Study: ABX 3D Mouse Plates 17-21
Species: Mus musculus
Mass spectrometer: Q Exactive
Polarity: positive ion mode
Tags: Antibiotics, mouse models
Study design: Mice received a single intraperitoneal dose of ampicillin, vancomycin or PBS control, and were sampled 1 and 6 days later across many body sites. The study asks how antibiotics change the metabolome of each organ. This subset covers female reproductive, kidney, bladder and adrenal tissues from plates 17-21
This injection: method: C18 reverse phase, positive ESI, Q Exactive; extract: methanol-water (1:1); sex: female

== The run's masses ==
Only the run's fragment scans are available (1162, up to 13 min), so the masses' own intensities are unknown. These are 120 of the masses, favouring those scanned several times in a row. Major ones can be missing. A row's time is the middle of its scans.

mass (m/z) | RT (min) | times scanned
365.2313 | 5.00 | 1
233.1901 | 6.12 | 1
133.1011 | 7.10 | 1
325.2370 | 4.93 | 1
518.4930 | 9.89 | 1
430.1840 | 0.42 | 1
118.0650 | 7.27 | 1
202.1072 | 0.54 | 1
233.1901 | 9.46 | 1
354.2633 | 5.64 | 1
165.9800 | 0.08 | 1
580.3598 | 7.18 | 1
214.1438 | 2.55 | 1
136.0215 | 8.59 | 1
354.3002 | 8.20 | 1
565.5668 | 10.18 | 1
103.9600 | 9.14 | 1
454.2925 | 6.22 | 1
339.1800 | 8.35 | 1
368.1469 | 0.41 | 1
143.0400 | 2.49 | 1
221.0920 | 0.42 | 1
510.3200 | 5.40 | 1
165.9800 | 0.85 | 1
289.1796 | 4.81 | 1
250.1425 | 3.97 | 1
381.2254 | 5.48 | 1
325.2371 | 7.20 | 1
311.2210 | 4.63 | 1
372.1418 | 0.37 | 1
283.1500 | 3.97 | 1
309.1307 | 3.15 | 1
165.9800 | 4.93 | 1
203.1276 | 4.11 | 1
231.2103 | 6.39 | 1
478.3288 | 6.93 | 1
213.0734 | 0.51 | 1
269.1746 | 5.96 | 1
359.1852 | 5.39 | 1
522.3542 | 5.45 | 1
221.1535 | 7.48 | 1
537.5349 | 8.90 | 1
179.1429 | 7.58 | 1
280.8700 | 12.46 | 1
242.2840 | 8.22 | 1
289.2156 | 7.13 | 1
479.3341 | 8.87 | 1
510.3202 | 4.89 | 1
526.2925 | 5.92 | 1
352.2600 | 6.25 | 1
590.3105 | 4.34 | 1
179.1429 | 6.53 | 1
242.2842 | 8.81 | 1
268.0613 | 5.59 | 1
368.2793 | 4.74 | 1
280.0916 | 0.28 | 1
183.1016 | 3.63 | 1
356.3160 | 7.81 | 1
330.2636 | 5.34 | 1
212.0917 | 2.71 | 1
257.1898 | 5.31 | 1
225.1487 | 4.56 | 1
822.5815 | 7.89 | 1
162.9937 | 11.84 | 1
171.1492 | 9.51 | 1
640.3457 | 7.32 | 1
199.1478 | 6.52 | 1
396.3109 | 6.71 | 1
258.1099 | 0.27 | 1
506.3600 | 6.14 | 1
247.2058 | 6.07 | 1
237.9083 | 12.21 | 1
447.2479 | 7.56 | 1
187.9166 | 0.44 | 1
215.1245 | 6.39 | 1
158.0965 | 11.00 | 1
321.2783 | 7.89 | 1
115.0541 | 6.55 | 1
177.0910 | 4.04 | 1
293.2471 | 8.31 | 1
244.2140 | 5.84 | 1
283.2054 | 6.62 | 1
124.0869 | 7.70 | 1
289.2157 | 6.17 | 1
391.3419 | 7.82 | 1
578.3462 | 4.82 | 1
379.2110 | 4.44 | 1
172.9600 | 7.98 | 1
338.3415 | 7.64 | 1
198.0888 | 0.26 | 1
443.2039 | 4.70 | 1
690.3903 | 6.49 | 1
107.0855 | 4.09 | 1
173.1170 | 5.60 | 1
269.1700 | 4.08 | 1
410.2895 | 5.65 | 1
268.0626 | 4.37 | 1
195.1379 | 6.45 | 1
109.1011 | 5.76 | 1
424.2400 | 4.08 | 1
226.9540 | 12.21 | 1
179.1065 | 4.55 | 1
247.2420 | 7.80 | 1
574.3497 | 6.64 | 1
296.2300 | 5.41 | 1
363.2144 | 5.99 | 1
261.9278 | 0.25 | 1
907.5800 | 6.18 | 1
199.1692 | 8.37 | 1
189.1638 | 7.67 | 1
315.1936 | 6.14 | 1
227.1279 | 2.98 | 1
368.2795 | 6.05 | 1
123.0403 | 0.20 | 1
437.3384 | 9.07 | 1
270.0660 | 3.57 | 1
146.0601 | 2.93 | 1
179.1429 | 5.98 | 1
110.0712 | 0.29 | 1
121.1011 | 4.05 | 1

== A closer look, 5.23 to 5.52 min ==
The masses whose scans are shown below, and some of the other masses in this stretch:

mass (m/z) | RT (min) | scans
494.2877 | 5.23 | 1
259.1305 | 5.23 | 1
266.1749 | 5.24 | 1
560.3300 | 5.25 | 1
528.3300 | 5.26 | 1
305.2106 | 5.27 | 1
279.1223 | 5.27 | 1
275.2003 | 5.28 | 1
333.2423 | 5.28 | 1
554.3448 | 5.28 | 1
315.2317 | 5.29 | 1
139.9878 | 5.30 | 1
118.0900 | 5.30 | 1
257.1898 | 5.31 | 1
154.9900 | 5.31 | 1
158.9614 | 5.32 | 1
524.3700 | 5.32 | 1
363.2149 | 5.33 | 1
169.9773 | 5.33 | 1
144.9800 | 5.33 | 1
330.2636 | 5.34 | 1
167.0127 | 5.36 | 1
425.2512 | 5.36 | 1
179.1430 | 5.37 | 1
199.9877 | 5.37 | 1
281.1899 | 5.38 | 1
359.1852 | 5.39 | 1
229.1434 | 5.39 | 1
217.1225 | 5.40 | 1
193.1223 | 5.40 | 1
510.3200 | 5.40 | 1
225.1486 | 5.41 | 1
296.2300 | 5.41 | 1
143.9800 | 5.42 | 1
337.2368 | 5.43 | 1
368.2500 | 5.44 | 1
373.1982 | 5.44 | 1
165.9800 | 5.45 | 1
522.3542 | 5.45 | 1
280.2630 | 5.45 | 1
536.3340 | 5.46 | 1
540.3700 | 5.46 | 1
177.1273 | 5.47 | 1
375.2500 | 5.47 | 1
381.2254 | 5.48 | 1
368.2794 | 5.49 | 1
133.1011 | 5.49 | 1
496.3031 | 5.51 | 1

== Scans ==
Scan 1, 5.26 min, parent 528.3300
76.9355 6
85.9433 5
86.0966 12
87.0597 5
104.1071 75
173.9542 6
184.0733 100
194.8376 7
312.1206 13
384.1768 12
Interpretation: A weak lead: LPC 16:0;O2, C24H50NO9P, [M+H]+. Estimated probability 0.84.
Peak assignments: 384.1768 C15H31NO8P+; 312.1206 C11H23NO7P+; 184.0733 C5H15NO4P+; 104.1071 C5H14NO+; 86.0966 C5H12N+

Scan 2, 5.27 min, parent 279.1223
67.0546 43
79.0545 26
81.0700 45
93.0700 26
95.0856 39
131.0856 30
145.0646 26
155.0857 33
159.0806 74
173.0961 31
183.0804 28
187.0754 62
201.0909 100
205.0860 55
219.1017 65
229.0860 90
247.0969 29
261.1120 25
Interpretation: Composition C15H19O5+; not identified further. Estimated probability 0.99.
Peak assignments: 261.1120 C15H17O4+ loss of H2O; 247.0969 C14H15O4+ loss of CH4O; 229.0860 C14H13O3+; 219.1017 C13H15O3+ loss of C2H4O2; 205.0860 C12H13O3+ loss of C3H6O2; 201.0909 C13H13O2+ loss of C2H6O3; 187.0754 C12H11O2+ loss of C3H8O3; 183.0804 C13H11O+; 173.0961 C12H13O+; 159.0806 C11H11O+; 155.0857 C12H11+; 145.0646 C10H9O+; 131.0856 C10H11+; 95.0856 C7H11+; 93.0700 C7H9+; 81.0700 C6H9+; 79.0545 C6H7+; 67.0546 C5H7+

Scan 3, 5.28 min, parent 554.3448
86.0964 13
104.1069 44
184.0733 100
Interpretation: C26H53NO9P+; most likely C26H52NO9P as [M+H]+. No structure assigned. Estimated probability 0.97. Class: Glycerophospholipids.
Peak assignments: 184.0733 C5H15NO4P+; 104.1069 C5H14NO+; 86.0964 C5H12N+
Ranked candidates for C26H52NO9P [M+H]+: CC(=O)OC(COCCCCCCCCCCCCCCCC(=O)O)COP(=O)([O-])OCC[N+](C)(C)C 9%; something else 91%

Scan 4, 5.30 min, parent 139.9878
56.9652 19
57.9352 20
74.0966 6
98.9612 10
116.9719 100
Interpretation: Reads as inorganic or metal-containing ion. Estimated probability 0.80.

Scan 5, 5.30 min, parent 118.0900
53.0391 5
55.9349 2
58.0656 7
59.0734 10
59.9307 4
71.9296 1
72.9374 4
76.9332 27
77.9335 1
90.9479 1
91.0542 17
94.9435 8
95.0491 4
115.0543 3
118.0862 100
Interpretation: Unknown.

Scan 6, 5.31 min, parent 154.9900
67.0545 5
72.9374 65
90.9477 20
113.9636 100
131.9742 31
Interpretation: Reads as inorganic or metal-containing ion. Estimated probability 0.80.

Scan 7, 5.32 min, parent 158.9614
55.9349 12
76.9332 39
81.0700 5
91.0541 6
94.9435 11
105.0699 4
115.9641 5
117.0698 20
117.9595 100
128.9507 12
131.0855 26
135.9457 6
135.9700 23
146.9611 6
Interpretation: Reads as salt cluster ion. Estimated probability 0.80.

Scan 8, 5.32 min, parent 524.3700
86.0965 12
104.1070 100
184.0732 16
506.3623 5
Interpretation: Composition C26H55NO7P+; not identified further. Estimated probability 1.00. Class: Glycerophospholipids.
Peak assignments: 184.0732 C5H15NO4P+; 104.1070 C5H14NO+; 86.0965 C5H12N+

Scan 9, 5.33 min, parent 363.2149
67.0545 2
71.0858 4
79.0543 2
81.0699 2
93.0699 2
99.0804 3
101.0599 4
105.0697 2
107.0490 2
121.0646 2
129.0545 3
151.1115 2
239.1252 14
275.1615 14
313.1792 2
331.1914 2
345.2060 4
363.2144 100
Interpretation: Best ion formula, uncertain: C19H32NaO5+. This scan alone may not settle the call. Estimated probability 0.84.
Peak assignments: 363.2144 C19H32NaO5+ precursor; 275.1615 C15H24NaO3+ loss of C4H8O2; 239.1252 C11H20NaO4+; 151.1115 C10H15O+; 129.0545 C6H9O3+; 121.0646 C8H9O+; 107.0490 C7H7O+; 105.0697 C8H9+; 101.0599 C5H9O2+; 99.0804 C6H11O+; 93.0699 C7H9+; 81.0699 C6H9+; 79.0543 C6H7+; 71.0858 C5H11+; 67.0545 C5H7+

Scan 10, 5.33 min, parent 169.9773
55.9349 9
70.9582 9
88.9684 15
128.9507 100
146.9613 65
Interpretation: Reads as inorganic or metal-containing ion. Estimated probability 0.80.

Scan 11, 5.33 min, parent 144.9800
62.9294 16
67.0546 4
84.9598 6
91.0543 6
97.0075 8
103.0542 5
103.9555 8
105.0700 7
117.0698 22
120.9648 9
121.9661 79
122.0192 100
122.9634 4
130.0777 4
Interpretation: Reads as inorganic or metal-containing ion. Estimated probability 0.80.

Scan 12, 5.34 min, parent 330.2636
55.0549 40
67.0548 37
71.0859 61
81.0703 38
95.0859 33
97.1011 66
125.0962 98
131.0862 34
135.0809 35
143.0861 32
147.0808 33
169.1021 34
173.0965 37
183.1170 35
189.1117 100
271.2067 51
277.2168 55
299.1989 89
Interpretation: [M+NH4]+ of C18H32O4; best candidate, uncertain: 9-[(Z)-non-2-enoxy]-9-oxononanoic acid, CCCCCCC=CCOC(=O)CCCCCCCC(=O)O. Estimated probability 0.56.
Peak assignments: 277.2168 C18H29O2+ loss of 2 H2O + NH3; 189.1117 C9H17O4+; 173.0965 C12H13O+; 169.1021 C13H13+; 147.0808 C10H11O+; 143.0861 C11H11+; 135.0809 C9H11O+; 131.0862 C10H11+; 125.0962 C8H13O+; 97.1011 C7H13+; 95.0859 C7H11+; 81.0703 C6H9+; 71.0859 C5H11+; 67.0548 C5H7+; 55.0549 C4H7+
Ranked candidates for C18H32O4 [M+NH4]+: 9-[(Z)-non-2-enoxy]-9-oxononanoic acid, CCCCCCC=CCOC(=O)CCCCCCCC(=O)O 56%; something else 44%

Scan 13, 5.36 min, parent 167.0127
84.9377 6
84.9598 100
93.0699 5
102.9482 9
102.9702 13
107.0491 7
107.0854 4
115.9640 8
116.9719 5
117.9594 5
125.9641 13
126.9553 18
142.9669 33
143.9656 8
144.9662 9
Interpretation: Reads as inorganic or metal-containing ion. Estimated probability 0.80.

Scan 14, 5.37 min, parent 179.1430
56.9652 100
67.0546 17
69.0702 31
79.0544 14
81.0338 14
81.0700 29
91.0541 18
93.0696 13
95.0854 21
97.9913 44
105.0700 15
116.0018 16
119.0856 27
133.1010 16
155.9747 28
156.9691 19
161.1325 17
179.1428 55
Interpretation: Composition C12H19O+; not identified further. Estimated probability 0.99.
Peak assignments: 179.1428 C12H19O+ precursor; 161.1325 C12H17+ loss of H2O; 133.1010 C10H13+ loss of C2H6O; 119.0856 C9H11+ loss of C3H8O; 105.0700 C8H9+ loss of C4H10O; 95.0854 C7H11+ loss of C5H8O; 93.0696 C7H9+ loss of C5H10O; 91.0541 C7H7+ loss of C5H12O; 81.0700 C6H9+ loss of C6H10O; 81.0338 C5H5O+ loss of C7H14; 79.0544 C6H7+; 69.0702 C5H9+; 67.0546 C5H7+
Ranked candidates for C12H18O [M+H]+: 2-cyclohexylidenecyclohexan-1-one, O=C1CCCCC1=C1CCCCC1 38%; dodeca-2,4,6-trienal, CCCCCC=CC=CC=CC=O 5%; something else 57%

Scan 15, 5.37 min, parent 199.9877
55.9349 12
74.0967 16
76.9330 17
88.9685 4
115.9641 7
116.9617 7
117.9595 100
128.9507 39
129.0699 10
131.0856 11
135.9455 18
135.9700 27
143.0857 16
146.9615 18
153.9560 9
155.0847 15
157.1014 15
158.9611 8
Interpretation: Reads as inorganic or metal-containing ion. Estimated probability 0.80.

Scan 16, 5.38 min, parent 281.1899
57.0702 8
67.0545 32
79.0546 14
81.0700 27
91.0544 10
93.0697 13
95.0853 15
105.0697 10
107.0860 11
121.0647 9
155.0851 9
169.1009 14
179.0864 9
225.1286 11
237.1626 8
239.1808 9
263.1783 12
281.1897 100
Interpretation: Composition C20H25O+; not identified further. Estimated probability 1.00.
Peak assignments: 281.1897 C20H25O+ precursor; 263.1783 C20H23+ loss of H2O; 179.0864 C14H11+; 169.1009 C13H13+; 155.0851 C12H11+; 121.0647 C8H9O+; 107.0860 C8H11+; 105.0697 C8H9+; 95.0853 C7H11+; 93.0697 C7H9+; 91.0544 C7H7+; 81.0700 C6H9+; 79.0546 C6H7+; 67.0545 C5H7+; 57.0702 C4H9+

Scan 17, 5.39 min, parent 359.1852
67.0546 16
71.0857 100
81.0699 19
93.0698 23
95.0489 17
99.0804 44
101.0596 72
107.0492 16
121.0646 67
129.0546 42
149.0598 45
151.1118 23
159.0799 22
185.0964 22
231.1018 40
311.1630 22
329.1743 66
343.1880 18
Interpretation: The ion is best explained as C21H27O5+.
Peak assignments: 329.1743 C20H25O4+ loss of CH2O; 311.1630 C20H23O3+ loss of CH4O2; 231.1018 C14H15O3+; 185.0964 C13H13O+; 159.0799 C11H11O+; 151.1118 C10H15O+; 149.0598 C9H9O2+; 129.0546 C6H9O3+; 121.0646 C8H9O+; 107.0492 C7H7O+; 101.0596 C5H9O2+; 99.0804 C6H11O+; 95.0489 C6H7O+; 93.0698 C7H9+; 81.0699 C6H9+; 71.0857 C5H11+; 67.0546 C5H7+

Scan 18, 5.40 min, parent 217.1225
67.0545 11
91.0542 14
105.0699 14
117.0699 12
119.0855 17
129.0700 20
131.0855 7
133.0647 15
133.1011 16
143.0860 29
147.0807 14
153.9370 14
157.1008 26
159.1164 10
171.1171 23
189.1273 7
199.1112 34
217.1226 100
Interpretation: Composition C14H17O2+; not identified further. Estimated probability 1.00.
Peak assignments: 217.1226 C14H17O2+ precursor; 199.1112 C14H15O+ loss of H2O; 189.1273 C13H17O+ loss of CO; 171.1171 C13H15+ loss of CH2O2; 159.1164 C12H15+ loss of C2H2O2; 157.1008 C12H13+ loss of C2H4O2; 147.0807 C10H11O+ loss of C4H6O; 143.0860 C11H11+ loss of C3H6O2; 133.1011 C10H13+ loss of C4H4O2; 133.0647 C9H9O+ loss of C5H8O; 131.0855 C10H11+ loss of C4H6O2; 129.0700 C10H9+ loss of C4H8O2; 119.0855 C9H11+ loss of C5H6O2; 117.0699 C9H9+; 105.0699 C8H9+; 91.0542 C7H7+; 67.0545 C5H7+

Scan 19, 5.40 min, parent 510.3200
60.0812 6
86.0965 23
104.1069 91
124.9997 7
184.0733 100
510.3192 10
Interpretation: A weak lead: LPC 16:1;O, C24H48NO8P, [M+H]+. Estimated probability 0.95.
Peak assignments: 510.3192 C24H49NO8P+ precursor; 184.0733 C5H15NO4P+; 124.9997 C2H6O4P+; 104.1069 C5H14NO+; 86.0965 C5H12N+; 60.0812 C3H10N+

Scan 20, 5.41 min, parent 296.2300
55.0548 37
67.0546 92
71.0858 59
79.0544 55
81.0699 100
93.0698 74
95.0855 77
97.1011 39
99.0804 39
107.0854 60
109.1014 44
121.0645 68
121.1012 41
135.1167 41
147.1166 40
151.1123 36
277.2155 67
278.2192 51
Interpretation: A weak lead: FA 18:3;O, C18H30O3, [M+H]+. The selected precursor is its M+1 isotope peak. Estimated probability 0.51.

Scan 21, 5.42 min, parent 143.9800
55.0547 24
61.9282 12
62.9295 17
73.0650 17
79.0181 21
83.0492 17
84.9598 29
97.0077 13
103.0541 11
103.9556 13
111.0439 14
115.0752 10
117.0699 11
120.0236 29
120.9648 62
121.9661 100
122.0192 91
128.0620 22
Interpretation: Reads as inorganic or metal-containing ion. Estimated probability 0.80.

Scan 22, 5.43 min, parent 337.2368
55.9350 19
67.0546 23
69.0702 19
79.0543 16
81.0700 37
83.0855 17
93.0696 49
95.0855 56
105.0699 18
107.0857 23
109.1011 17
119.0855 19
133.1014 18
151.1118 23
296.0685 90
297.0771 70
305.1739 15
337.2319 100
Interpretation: Small ions: 151.1118 C10H15O+, 133.1014 C10H13+, 119.0855 C9H11+, 109.1011 C8H13+, 107.0857 C8H11+, 105.0699 C8H9+, 95.0855 C7H11+, 93.0696 C7H9+, 83.0855 C6H11+, 81.0700 C6H9+, 79.0543 C6H7+, 69.0702 C5H9+, 67.0546 C5H7+.

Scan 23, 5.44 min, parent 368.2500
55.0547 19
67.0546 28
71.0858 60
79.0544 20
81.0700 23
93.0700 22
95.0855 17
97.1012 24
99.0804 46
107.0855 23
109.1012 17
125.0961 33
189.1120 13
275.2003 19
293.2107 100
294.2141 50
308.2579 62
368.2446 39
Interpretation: Small ions: 125.0961 C8H13O+, 109.1012 C8H13+, 107.0855 C8H11+, 99.0804 C6H11O+, 97.1012 C7H13+, 95.0855 C7H11+, 93.0700 C7H9+, 81.0700 C6H9+, 79.0544 C6H7+, 71.0858 C5H11+, 67.0546 C5H7+, 55.0547 C4H7+.

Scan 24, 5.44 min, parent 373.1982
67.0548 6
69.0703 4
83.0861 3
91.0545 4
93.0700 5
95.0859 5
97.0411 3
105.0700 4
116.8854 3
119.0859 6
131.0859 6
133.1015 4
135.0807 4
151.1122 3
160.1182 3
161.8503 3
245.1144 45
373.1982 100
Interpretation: C20H30NaO5+; most likely C20H30O5 as [M+Na]+. No structure assigned. Estimated probability 0.94.
Peak assignments: 373.1982 C20H30NaO5+ precursor; 245.1144 C13H18NaO3+; 151.1122 C10H15O+; 135.0807 C9H11O+; 133.1015 C10H13+; 131.0859 C10H11+; 119.0859 C9H11+; 105.0700 C8H9+; 95.0859 C7H11+; 93.0700 C7H9+; 91.0545 C7H7+; 83.0861 C6H11+; 69.0703 C5H9+; 67.0548 C5H7+
Ranked candidates for C20H30O5 [M+Na]+: TXA3, CCC=CCC(O)C=CC1OC2CC(O2)C1CC=CCCCC(=O)O 15%; CCC=CCC(O)C(O)CC1OC1C=CC1CC=CCCCC(=O)O1 (in silico) 3%; O=C1OC(CO)(COC(=O)C2CCCCC2)CC1=CC1CCCCC1 3%; something else 79%

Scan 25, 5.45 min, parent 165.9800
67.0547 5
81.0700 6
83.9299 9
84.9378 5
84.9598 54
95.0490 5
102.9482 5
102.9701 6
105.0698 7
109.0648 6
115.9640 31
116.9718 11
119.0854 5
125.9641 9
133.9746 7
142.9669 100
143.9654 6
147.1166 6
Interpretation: Reads as inorganic or metal-containing ion. Estimated probability 0.80.

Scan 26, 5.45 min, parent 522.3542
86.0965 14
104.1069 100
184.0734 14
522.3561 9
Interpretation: Composition C26H53NO7P+; not identified further. Estimated probability 1.00. Class: Glycerophospholipids.
Peak assignments: 522.3561 C26H53NO7P+ precursor; 184.0734 C5H15NO4P+; 104.1069 C5H14NO+; 86.0965 C5H12N+

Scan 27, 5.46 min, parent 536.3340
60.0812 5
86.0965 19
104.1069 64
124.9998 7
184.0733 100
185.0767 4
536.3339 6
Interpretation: A weak lead: LPC 18:2;O, C26H50NO8P, [M+H]+. Estimated probability 0.95.
Peak assignments: 536.3339 C26H51NO8P+ precursor; 184.0733 C5H15NO4P+; 124.9998 C2H6O4P+; 104.1069 C5H14NO+; 86.0965 C5H12N+; 60.0812 C3H10N+

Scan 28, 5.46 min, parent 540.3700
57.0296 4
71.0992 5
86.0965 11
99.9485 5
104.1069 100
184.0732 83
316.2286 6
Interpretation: Small ions: 104.1069 C5H14NO+, 86.0965 C5H12N+. Possible markers: 104.1069 (choline).

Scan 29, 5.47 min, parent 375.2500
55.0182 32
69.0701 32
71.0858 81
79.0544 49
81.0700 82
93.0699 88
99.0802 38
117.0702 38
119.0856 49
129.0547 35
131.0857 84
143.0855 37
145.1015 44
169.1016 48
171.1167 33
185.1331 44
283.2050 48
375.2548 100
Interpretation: Small ions: 171.1167 C13H15+, 169.1016 C13H13+, 145.1015 C11H13+, 143.0855 C11H11+, 131.0857 C10H11+, 129.0547 C6H9O3+, 119.0856 C9H11+, 117.0702 C9H9+, 99.0802 C6H11O+, 93.0699 C7H9+, 81.0700 C6H9+, 79.0544 C6H7+, 71.0858 C5H11+, 69.0701 C5H9+, 55.0182 C3H3O+. Formula candidates: C21H36NaO4+ 0.12.

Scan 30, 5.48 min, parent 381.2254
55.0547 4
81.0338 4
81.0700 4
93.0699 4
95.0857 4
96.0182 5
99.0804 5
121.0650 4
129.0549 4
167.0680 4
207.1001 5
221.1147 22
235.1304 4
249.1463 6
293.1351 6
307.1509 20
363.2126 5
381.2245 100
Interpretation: Small ions: 129.0549 C6H9O3+, 121.0650 C8H9O+, 99.0804 C6H11O+, 95.0857 C7H11+, 93.0699 C7H9+, 81.0700 C6H9+, 81.0338 C5H5O+, 55.0547 C4H7+.

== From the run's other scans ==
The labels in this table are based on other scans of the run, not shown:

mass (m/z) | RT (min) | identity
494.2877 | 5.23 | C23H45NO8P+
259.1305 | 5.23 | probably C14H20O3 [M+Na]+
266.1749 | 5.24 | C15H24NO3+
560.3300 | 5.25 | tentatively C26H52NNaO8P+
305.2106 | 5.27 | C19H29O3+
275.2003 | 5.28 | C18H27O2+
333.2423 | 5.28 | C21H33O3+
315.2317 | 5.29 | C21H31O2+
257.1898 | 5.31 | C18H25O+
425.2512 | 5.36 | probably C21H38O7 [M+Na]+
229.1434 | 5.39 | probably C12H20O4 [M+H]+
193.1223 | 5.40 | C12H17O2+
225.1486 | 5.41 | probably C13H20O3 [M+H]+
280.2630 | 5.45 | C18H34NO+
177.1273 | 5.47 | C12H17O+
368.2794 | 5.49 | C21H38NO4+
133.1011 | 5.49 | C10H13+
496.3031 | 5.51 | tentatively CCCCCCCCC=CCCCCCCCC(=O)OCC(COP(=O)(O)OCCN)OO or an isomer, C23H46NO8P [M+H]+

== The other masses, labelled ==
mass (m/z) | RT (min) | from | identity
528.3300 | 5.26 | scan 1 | tentatively LPC 16:0;O2, C24H50NO9P [M+H]+
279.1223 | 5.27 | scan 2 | C15H19O5+
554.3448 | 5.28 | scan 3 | probably C26H52NO9P [M+H]+
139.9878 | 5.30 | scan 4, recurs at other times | probably an inorganic or metal-containing ion (perhaps background, or a peak's tail)
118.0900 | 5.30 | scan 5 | unassigned
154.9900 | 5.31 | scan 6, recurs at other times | probably an inorganic or metal-containing ion (perhaps background, or a peak's tail)
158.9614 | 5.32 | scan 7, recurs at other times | probably a salt cluster ion (perhaps background, or a peak's tail)
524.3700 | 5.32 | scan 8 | C26H55NO7P+
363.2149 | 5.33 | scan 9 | tentatively C19H32NaO5+
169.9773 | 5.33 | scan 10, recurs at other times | probably an inorganic or metal-containing ion (perhaps background, or a peak's tail)
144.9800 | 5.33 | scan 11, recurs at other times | probably an inorganic or metal-containing ion (perhaps background, or a peak's tail)
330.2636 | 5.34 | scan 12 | tentatively 9-[(Z)-non-2-enoxy]-9-oxononanoic acid, C18H32O4 [M+NH4]+
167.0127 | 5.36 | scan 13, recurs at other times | probably an inorganic or metal-containing ion (perhaps background, or a peak's tail)
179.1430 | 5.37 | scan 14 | C12H19O+
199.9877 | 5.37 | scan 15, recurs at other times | probably an inorganic or metal-containing ion (perhaps background, or a peak's tail)
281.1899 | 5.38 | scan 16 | C20H25O+
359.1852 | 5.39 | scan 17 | C21H27O5+
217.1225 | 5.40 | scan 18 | C14H17O2+
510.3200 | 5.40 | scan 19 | tentatively LPC 16:1;O, C24H48NO8P [M+H]+
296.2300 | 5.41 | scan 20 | perhaps an isotope peak of C18H31O3+
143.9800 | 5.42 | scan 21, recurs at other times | probably an inorganic or metal-containing ion (perhaps background, or a peak's tail)
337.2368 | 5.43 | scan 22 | unassigned
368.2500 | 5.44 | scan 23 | unassigned
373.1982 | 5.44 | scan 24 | probably C20H30O5 [M+Na]+
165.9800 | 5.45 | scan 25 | probably an inorganic or metal-containing ion
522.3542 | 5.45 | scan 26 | C26H53NO7P+
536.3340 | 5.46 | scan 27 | tentatively LPC 18:2;O, C26H50NO8P [M+H]+
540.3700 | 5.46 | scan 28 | unassigned
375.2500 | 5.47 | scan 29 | unassigned
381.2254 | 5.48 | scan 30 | unassigned